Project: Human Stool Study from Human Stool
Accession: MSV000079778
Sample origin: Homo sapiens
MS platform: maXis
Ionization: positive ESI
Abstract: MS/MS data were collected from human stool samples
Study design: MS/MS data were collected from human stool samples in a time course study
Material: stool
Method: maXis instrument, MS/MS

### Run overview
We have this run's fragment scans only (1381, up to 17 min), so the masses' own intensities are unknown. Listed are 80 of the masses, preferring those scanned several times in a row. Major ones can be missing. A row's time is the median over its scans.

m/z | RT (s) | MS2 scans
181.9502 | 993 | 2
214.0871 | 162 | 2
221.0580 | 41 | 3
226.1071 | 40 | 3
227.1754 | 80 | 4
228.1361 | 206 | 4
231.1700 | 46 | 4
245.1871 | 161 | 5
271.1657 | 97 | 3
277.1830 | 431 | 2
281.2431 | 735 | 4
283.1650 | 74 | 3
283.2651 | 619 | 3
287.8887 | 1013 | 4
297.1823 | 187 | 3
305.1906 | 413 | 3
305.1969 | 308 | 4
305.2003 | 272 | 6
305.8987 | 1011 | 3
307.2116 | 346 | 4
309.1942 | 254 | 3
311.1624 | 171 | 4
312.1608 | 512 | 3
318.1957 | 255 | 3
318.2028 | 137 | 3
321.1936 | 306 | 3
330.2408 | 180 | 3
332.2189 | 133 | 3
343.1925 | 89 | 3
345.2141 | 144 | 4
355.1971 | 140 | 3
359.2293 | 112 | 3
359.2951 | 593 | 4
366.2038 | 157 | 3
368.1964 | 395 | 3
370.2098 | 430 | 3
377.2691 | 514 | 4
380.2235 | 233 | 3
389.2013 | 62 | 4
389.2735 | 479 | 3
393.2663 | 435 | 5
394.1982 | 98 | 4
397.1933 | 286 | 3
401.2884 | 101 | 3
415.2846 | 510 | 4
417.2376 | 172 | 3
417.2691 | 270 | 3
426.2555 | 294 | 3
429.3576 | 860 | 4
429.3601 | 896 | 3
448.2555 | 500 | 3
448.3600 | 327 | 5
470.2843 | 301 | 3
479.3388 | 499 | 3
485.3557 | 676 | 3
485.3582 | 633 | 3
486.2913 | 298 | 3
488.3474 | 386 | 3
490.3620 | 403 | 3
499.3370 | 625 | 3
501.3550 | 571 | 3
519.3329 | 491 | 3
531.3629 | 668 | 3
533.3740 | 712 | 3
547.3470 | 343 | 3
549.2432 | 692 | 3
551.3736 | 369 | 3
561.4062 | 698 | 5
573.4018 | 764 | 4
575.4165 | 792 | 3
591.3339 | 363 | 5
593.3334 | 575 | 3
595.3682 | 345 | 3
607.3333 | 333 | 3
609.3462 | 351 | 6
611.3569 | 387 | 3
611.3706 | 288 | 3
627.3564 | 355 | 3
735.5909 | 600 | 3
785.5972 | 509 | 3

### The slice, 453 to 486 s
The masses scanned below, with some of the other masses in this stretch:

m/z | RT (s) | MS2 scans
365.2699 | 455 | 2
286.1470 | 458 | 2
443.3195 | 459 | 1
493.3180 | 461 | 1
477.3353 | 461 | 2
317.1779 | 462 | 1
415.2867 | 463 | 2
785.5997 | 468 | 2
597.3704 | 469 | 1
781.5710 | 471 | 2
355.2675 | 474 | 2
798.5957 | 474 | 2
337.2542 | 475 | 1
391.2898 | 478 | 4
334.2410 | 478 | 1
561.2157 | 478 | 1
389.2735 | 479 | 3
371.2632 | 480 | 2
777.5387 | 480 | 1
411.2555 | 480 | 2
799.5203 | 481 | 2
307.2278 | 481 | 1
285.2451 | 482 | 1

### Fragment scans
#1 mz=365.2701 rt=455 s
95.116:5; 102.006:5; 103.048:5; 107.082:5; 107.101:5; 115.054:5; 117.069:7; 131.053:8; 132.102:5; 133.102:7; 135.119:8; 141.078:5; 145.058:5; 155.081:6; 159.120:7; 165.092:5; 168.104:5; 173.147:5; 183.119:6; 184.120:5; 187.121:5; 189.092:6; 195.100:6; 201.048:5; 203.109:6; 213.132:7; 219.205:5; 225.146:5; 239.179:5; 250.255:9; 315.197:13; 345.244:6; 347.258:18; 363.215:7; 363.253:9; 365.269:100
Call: Tentative composition C22H37O4+. A better scan would help confirm this.

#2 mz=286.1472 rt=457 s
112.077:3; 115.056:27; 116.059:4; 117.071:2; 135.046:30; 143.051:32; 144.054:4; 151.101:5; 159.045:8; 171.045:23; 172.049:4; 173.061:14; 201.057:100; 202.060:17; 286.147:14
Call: Tentative composition C17H20NO3+. A better scan would help confirm this.
Peak assignments:
  115.056 = C9H7+
  135.046 = C8H7O2+
  143.051 = C10H7O+
  159.045 = C10H7O2+
  171.045 = C11H7O2+
  173.061 = C11H9O2+
  201.057 = C12H9O3+ (loss of C5H11N)
  286.147 = C17H20NO3+ precursor

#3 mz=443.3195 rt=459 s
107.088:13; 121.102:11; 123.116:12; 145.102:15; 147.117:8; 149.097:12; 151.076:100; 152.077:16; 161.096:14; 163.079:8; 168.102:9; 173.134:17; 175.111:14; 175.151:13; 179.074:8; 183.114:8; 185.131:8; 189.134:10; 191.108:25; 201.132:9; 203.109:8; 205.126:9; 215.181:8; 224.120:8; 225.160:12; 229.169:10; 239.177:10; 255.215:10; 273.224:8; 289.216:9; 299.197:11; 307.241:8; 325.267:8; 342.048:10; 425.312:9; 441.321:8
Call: Tentative composition C28H43O4+. A better scan would help confirm this.
Peak assignments:
  107.088 = C8H11+
  121.102 = C9H13+
  123.116 = C9H15+
  145.102 = C11H13+
  147.117 = C11H15+
  149.097 = C10H13O+
  151.076 = C9H11O2+
  161.096 = C11H13O+
  173.134 = C13H17+
  175.111 = C12H15O+
  175.151 = C13H19+
  185.131 = C14H17+
  191.108 = C12H15O2+
  203.109 = C13H15O2+
  215.181 = C16H23+
  239.177 = C18H23+
  273.224 = C19H29O+
  289.216 = C19H29O2+
  307.241 = C23H31+
Ranked candidates for C28H42O4 [M+H]+:
  11% CC(=CCCC(C)=CCCC1(C)CCc2cc(O)c(C)c(C)c2O1)CCC=C(CO)CO
  5% CC(=CCCC1(C)CCc2c(C)c(O)cc(C)c2O1)CCC=C(C)CCCC(C)C(=O)O
  4% atomaric acid, COc1cc(C)c(O)c(CC2(C)C(C)CCC3(C)C(CCC(=O)O)C(=C(C)C)CCC23)c1
  80% not listed

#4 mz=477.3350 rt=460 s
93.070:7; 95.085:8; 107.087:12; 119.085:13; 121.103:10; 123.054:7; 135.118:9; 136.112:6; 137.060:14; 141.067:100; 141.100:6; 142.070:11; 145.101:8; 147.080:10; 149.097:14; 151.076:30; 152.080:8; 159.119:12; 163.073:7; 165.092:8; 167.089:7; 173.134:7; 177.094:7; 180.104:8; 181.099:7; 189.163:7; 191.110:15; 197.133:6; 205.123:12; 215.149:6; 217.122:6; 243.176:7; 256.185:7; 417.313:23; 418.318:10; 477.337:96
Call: Tentative composition C27H45N2O5+. A better scan would help confirm this.
Peak assignments:
  93.070 = C7H9+
  95.085 = C7H11+
  107.087 = C8H11+
  119.085 = C9H11+
  121.103 = C9H13+
  123.054 = C6H7N2O+
  135.118 = C10H15+
  136.112 = C9H14N+
  137.060 = C8H9O2+
  141.067 = C6H9N2O2+
  145.101 = C11H13+
  147.080 = C10H11O+
  149.097 = C10H13O+
  151.076 = C9H11O2+
  159.119 = C12H15+
  163.073 = C5H11N2O4+
  165.092 = C10H13O2+
  173.134 = C13H17+
  180.104 = C10H14NO2+
  181.099 = C9H13N2O2+
  189.163 = C14H21+
  197.133 = C15H17+
  205.123 = C13H17O2+
  217.122 = C14H17O2+
  243.176 = C17H23O+
  417.313 = C25H41N2O3+ (loss of C2H4O2)
  477.337 = C27H45N2O5+ precursor

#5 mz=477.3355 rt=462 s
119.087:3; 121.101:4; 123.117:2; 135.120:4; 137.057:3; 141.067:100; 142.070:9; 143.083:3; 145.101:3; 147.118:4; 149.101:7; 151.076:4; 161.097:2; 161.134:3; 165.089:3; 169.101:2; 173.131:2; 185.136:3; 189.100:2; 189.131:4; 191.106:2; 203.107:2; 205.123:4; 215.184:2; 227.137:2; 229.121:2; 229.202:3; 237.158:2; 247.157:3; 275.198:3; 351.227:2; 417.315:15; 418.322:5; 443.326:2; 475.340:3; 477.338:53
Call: Tentative composition C27H45N2O5+. A better scan would help confirm this.
Peak assignments:
  141.067 = C6H9N2O2+
  151.076 = C9H11O2+
  417.315 = C25H41N2O3+ (loss of C2H4O2)
  477.338 = C27H45N2O5+ precursor

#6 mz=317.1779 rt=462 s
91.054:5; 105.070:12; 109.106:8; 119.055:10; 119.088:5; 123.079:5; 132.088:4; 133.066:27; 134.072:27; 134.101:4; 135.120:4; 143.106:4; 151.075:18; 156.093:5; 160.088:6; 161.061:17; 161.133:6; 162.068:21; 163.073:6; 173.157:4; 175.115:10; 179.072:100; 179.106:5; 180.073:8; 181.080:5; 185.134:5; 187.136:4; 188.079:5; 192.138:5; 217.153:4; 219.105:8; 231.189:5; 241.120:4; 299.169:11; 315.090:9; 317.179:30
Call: Tentative composition C19H25O4+. A better scan would help confirm this.
Peak assignments:
  91.054 = C7H7+
  105.070 = C8H9+
  133.066 = C9H9O+
  143.106 = C8H15O2+
  151.075 = C9H11O2+
  161.061 = C10H9O2+
  161.133 = C12H17+
  179.072 = C10H11O3+
  179.106 = C11H15O2+
  185.134 = C14H17+
  219.105 = C13H15O3+ (loss of C6H10O)
  241.120 = C16H17O2+ (loss of C3H8O2)
  317.179 = C19H25O4+ precursor

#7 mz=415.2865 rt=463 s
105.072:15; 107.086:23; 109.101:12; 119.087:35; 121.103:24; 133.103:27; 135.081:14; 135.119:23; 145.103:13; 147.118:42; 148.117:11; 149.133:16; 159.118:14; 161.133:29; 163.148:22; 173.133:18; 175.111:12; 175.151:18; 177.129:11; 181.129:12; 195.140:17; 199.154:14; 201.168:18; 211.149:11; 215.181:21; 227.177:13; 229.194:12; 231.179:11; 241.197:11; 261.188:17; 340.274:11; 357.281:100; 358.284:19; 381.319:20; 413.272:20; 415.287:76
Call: C24H40NaO4+; most likely C24H40O4 as [M+Na]+. No structure assigned. Likely class: Steroids and steroid derivatives. A better scan would help confirm this.
Peak assignments:
  107.086 = C8H11+
  109.101 = C8H13+
  119.087 = C9H11+
  121.103 = C9H13+
  133.103 = C10H13+
  135.081 = C9H11O+
  135.119 = C10H15+
  145.103 = C11H13+
  147.118 = C11H15+
  149.133 = C11H17+
  159.118 = C12H15+
  161.133 = C12H17+
  173.133 = C13H17+
  177.129 = C12H17O+
  195.140 = C12H19O2+
  211.149 = C16H19+
  215.181 = C16H23+
  241.197 = C18H25+
  261.188 = C17H25O2+
  415.287 = C24H40NaO4+ precursor
Ranked candidates for C24H40O4 [M+Na]+:
  5% CC(CCC(=O)O)C1CCC2C3CCC4CC(O)CCC4(C)C3C(O)CC12C
  4% 1beta,3alpha-Dihydroxy-5beta-cholan-24-oic Acid, CC(CCC(=O)O)C1CCC2C3CCC4CC(O)CC(O)C4(C)C3CCC12C
  4% CC(CCC(=O)O)C1CCC2C3CCC4CCC(O)C(O)C4(C)C3CCC12C
  4% 11beta,12beta-Dihydroxy-5beta-cholan-24-oic Acid, CC(CCC(=O)O)C1CCC2C3CCC4CCCCC4(C)C3C(O)C(O)C12C
  3% 3beta,4beta-Dihydroxy-5beta-cholan-24-oic acid, CC(CCC(=O)O)C1CCC2C3CCC4C(O)C(O)CCC4(C)C3CCC12C
  80% not listed

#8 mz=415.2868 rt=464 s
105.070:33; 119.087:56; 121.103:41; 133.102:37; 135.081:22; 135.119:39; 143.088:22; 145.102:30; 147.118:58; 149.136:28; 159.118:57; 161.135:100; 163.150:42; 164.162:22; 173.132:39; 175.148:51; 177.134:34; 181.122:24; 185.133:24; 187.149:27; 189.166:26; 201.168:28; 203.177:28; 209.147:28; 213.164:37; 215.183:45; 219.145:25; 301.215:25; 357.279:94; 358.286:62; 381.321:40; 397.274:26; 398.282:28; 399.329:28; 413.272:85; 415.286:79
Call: C24H40NaO4+; most likely C24H40O4 as [M+Na]+. No structure assigned. Likely class: Steroids and steroid derivatives. A better scan would help confirm this.
Peak assignments:
  105.070 = C8H9+
  119.087 = C9H11+
  121.103 = C9H13+
  133.102 = C10H13+
  135.081 = C9H11O+
  145.102 = C11H13+
  147.118 = C11H15+
  159.118 = C12H15+
  161.135 = C12H17+
  163.150 = C12H19+
  185.133 = C14H17+
  187.149 = C14H19+
  189.166 = C14H21+
  397.274 = C24H38NaO3+ (loss of H2O)
  415.286 = C24H40NaO4+ precursor
Ranked candidates for C24H40O4 [M+Na]+:
  5% CC(CCC(=O)O)C1CCC2C3CCC4CC(O)CCC4(C)C3C(O)CC12C
  4% 1beta,3alpha-Dihydroxy-5beta-cholan-24-oic Acid, CC(CCC(=O)O)C1CCC2C3CCC4CC(O)CC(O)C4(C)C3CCC12C
  4% CC(CCC(=O)O)C1CCC2C3CCC4CCC(O)C(O)C4(C)C3CCC12C
  4% 11beta,12beta-Dihydroxy-5beta-cholan-24-oic Acid, CC(CCC(=O)O)C1CCC2C3CCC4CCCCC4(C)C3C(O)C(O)C12C
  3% 3beta,4beta-Dihydroxy-5beta-cholan-24-oic acid, CC(CCC(=O)O)C1CCC2C3CCC4C(O)C(O)CCC4(C)C3CCC12C
  80% not listed

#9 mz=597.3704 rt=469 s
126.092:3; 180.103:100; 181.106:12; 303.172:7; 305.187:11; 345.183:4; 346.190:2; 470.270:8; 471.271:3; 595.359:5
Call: Tentative composition C33H49N4O6+. A better scan would help confirm this.
Peak assignments:
  180.103 = C10H14NO2+
  305.187 = C17H25N2O3+
Ranked candidates for C33H48N4O6 [M+H]+:
  45% Stercobilinogen, CCC1C(=O)NC(Cc2[nH]c(Cc3[nH]c(CC4NC(=O)C(C)C4CC)c(C)c3CCC(=O)O)c(CCC(=O)O)c2C)C1C
  55% not listed

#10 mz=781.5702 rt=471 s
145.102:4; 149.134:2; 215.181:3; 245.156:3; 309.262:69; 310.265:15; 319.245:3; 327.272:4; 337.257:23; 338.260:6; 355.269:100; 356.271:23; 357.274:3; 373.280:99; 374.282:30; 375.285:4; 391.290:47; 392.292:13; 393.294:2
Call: Composition C48H77O8+; not identified further. Some main peaks are unassigned, so the spectrum may be mixed.

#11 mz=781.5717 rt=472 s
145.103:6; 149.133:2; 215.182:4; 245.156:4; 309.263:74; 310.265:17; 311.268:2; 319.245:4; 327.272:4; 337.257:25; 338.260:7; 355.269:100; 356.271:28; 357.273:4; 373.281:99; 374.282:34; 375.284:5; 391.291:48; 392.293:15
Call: Composition C48H77O8+; not identified further. Some main peaks are unassigned, so the spectrum may be mixed.

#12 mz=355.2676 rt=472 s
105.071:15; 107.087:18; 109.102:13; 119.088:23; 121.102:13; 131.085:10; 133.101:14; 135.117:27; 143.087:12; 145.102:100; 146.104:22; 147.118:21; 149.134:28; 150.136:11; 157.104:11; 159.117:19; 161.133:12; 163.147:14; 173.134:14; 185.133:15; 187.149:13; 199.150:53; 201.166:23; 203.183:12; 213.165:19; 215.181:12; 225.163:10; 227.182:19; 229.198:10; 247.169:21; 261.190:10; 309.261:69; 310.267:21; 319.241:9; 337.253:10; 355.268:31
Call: Composition C24H35O2+; not identified further. Likely class: Steroids and steroid derivatives. A better scan would help confirm this.
Peak assignments:
  105.071 = C8H9+
  107.087 = C8H11+
  109.102 = C8H13+
  121.102 = C9H13+
  131.085 = C10H11+
  133.101 = C10H13+
  135.117 = C10H15+
  143.087 = C11H11+
  145.102 = C11H13+
  147.118 = C11H15+
  149.134 = C11H17+
  159.117 = C12H15+
  161.133 = C12H17+
  163.147 = C12H19+
  173.134 = C13H17+
  185.133 = C14H17+
  187.149 = C14H19+
  199.150 = C15H19+
  201.166 = C15H21+
  213.165 = C16H21+
  215.181 = C16H23+
  225.163 = C17H21+
  227.182 = C17H23+
  229.198 = C17H25+
  247.169 = C16H23O2+
  309.261 = C23H33+ (loss of CH2O2)
  319.241 = C24H31+ (loss of 2 H2O)
  337.253 = C24H33O+ (loss of H2O)
  355.268 = C24H35O2+ precursor
Ranked candidates for C24H38O4 [M+H-2H2O]+:
  38% 12-Ketolithocholic acid, CC(CCC(=O)O)C1CCC2C3CCC4CC(O)CCC4(C)C3CC(=O)C12C
  7% 3alpha,7beta-Dihydroxy-5beta-chol-22-en-24-oic Acid, CC(C=CC(=O)O)C1CCC2C3C(O)CC4CC(O)CCC4(C)C3CCC12C
  4% 7beta-Hydroxy-12-oxo-5beta-cholan-24-oic Acid, CC(CCC(=O)O)C1CCC2C3C(O)CC4CCCCC4(C)C3CC(=O)C12C
  3% CC(CCC(=O)O)C1CCC2C3CC(=O)C4CC(O)CCC4(C)C3CCC12C
  48% not listed

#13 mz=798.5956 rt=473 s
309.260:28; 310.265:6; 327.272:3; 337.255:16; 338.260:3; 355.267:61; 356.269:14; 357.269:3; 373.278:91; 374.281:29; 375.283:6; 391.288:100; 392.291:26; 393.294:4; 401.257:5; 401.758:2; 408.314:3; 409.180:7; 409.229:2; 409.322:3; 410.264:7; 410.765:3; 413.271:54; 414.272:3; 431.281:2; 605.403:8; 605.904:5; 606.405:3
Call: [2M+NH4]+ of C24H38O4; a weak lead is 12-Ketolithocholic acid, CC(CCC(=O)O)C1CCC2C3CCC4CC(O)CCC4(C)C3CC(=O)C12C or something close to it. Another ion of the same compound would help confirm this.
Peak assignments:
  309.260 = C23H33+
  337.255 = C24H33O+
  355.267 = C24H35O2+
  409.180 = C28H25O3+
  413.271 = C26H37O4+
  605.403 = C35H57O8+

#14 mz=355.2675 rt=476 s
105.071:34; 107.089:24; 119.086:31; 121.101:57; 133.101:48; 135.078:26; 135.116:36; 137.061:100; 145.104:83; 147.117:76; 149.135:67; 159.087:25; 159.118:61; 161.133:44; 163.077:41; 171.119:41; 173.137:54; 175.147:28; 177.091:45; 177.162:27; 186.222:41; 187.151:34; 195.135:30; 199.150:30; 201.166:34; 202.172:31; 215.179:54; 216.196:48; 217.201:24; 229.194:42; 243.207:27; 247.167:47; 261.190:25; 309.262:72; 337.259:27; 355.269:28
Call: Appears at about the same time as scan 13, and together they fit one molecule, C24H38O4, as [2M+NH4]+ there and [M+H-2H2O]+ here. That would make the ion C24H35O2+.
Peak assignments:
  105.071 = C8H9+
  119.086 = C9H11+
  121.101 = C9H13+
  133.101 = C10H13+
  135.116 = C10H15+
  137.061 = C8H9O2+
  147.117 = C11H15+
  159.118 = C12H15+
  161.133 = C12H17+
  163.077 = C10H11O2+
  171.119 = C13H15+
  175.147 = C13H19+
  177.091 = C11H13O2+
  199.150 = C15H19+
  201.166 = C15H21+
  215.179 = C16H23+
  229.194 = C17H25+
  247.167 = C16H23O2+
  309.262 = C23H33+ (loss of CH2O2)

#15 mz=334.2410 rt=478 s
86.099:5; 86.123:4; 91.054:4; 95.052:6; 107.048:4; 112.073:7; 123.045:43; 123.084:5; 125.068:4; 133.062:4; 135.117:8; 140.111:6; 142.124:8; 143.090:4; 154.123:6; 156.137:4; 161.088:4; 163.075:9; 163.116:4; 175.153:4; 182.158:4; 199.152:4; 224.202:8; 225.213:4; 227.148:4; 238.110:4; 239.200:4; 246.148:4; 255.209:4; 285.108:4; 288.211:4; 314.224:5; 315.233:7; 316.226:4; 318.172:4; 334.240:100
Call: Tentative composition C20H32NO3+.
Peak assignments:
  91.054 = C7H7+
  107.048 = C7H7O+
  123.045 = C7H7O2+
  135.117 = C10H15+
  142.124 = C8H16NO+
  154.123 = C9H16NO+
  163.075 = C10H11O2+
  224.202 = C14H26NO+
  239.200 = C15H27O2+ (loss of C5H5NO)
  246.148 = C15H20NO2+ (loss of C5H12O)
  255.209 = C19H27+ (loss of CH5NO3)
  316.226 = C20H30NO2+ (loss of H2O)
  334.240 = C20H32NO3+ precursor

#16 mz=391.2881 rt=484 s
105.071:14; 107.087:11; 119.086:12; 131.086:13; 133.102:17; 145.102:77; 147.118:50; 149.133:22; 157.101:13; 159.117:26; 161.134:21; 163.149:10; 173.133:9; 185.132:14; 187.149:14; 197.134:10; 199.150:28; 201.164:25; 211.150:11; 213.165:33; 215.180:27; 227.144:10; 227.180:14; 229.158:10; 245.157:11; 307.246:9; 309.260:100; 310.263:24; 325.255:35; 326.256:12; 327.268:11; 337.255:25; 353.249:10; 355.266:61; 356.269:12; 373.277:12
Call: Appears at about the same time as scan 13, and together they fit one molecule, C24H38O4, as [2M+NH4]+ there and [M+H]+ here. Tentatively 12-Ketolithocholic acid, CC(CCC(=O)O)C1CCC2C3CCC4CC(O)CCC4(C)C3CC(=O)C12C (C24H38O4, [M+H]+). Likely class: Steroids and steroid derivatives.
Peak assignments:
  105.071 = C8H9+
  107.087 = C8H11+
  119.086 = C9H11+
  131.086 = C10H11+
  133.102 = C10H13+
  145.102 = C11H13+
  147.118 = C11H15+
  149.133 = C11H17+
  157.101 = C12H13+
  159.117 = C12H15+
  161.134 = C12H17+
  163.149 = C12H19+
  173.133 = C13H17+
  185.132 = C14H17+
  187.149 = C14H19+
  197.134 = C15H17+
  199.150 = C15H19+
  201.164 = C15H21+
  211.150 = C16H19+
  213.165 = C16H21+
  215.180 = C16H23+
  227.180 = C17H23+
  229.158 = C16H21O+
  245.157 = C16H21O2+
  307.246 = C23H31+
  309.260 = C23H33+
  325.255 = C23H33O+
  327.268 = C23H35O+ (loss of CH2O2 + H2O)
  337.255 = C24H33O+ (loss of 3 H2O)
  355.266 = C24H35O2+ (loss of 2 H2O)
  373.277 = C24H37O3+ (loss of H2O)
Ranked candidates for C24H38O4 [M+H]+:
  55% 12-Ketolithocholic acid, CC(CCC(=O)O)C1CCC2C3CCC4CC(O)CCC4(C)C3CC(=O)C12C
  5% CC(CC(O)C(=O)O)C1CCC2C3CCC4CCCCC4(C)C3CC(=O)C12C
  4% 7beta-Hydroxy-12-oxo-5beta-cholan-24-oic Acid, CC(CCC(=O)O)C1CCC2C3C(O)CC4CCCCC4(C)C3CC(=O)C12C
  36% not listed

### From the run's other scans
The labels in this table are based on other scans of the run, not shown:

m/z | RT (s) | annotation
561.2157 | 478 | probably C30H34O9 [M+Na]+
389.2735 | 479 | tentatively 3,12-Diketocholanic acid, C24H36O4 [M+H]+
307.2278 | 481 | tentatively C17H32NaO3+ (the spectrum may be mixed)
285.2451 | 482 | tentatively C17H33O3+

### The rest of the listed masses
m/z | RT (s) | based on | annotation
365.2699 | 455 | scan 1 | tentatively C22H37O4+
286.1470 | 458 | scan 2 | tentatively C17H20NO3+
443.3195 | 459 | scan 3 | tentatively C28H43O4+
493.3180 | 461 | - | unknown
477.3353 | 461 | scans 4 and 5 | tentatively C27H45N2O5+
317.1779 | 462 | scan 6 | tentatively C19H25O4+
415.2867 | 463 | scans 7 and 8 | probably C24H40O4 [M+Na]+
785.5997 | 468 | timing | probably [2M+H]+ of the molecule that gives 415.2867 (C24H40O4)
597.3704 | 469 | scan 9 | tentatively C33H49N4O6+
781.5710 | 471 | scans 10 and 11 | probably C48H77O8+ (the spectrum may be mixed)
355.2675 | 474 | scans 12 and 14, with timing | probably [M+H-2H2O]+ of the molecule that gives 391.2898 (tentatively 12-Ketolithocholic acid)
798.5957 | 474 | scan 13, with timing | probably [2M+NH4]+ of the molecule that gives 391.2898 (tentatively 12-Ketolithocholic acid)
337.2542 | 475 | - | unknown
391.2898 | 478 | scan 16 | tentatively 12-Ketolithocholic acid, C24H38O4 [M+H]+
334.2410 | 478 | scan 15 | tentatively C20H32NO3+
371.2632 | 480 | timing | probably [M+H-H2O]+ of the molecule that gives 389.2735 (tentatively 3,12-Diketocholanic acid)
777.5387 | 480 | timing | probably [2M+H]+ of the molecule that gives 389.2735 (tentatively 3,12-Diketocholanic acid)
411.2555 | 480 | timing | probably [M+Na]+ of the molecule that gives 389.2735 (tentatively 3,12-Diketocholanic acid)
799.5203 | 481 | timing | probably [2M+Na]+ of the molecule that gives 389.2735 (tentatively 3,12-Diketocholanic acid)

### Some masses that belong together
- At 463 s, 2 masses probably come from one molecule, C24H40O4: 415.2867 [M+Na]+ and 785.5997 [2M+H]+.
- At 478 s, 3 masses probably come from one molecule, tentatively 12-Ketolithocholic acid (C24H38O4): 391.2898 [M+H]+, 355.2675 [M+H-2H2O]+ and 798.5957 [2M+NH4]+.
- At 479 s, 5 masses probably come from one molecule, tentatively 3,12-Diketocholanic acid (C24H36O4): 389.2735 [M+H]+, 411.2555 [M+Na]+, 371.2632 [M+H-H2O]+, 777.5387 [2M+H]+ and 799.5203 [2M+Na]+.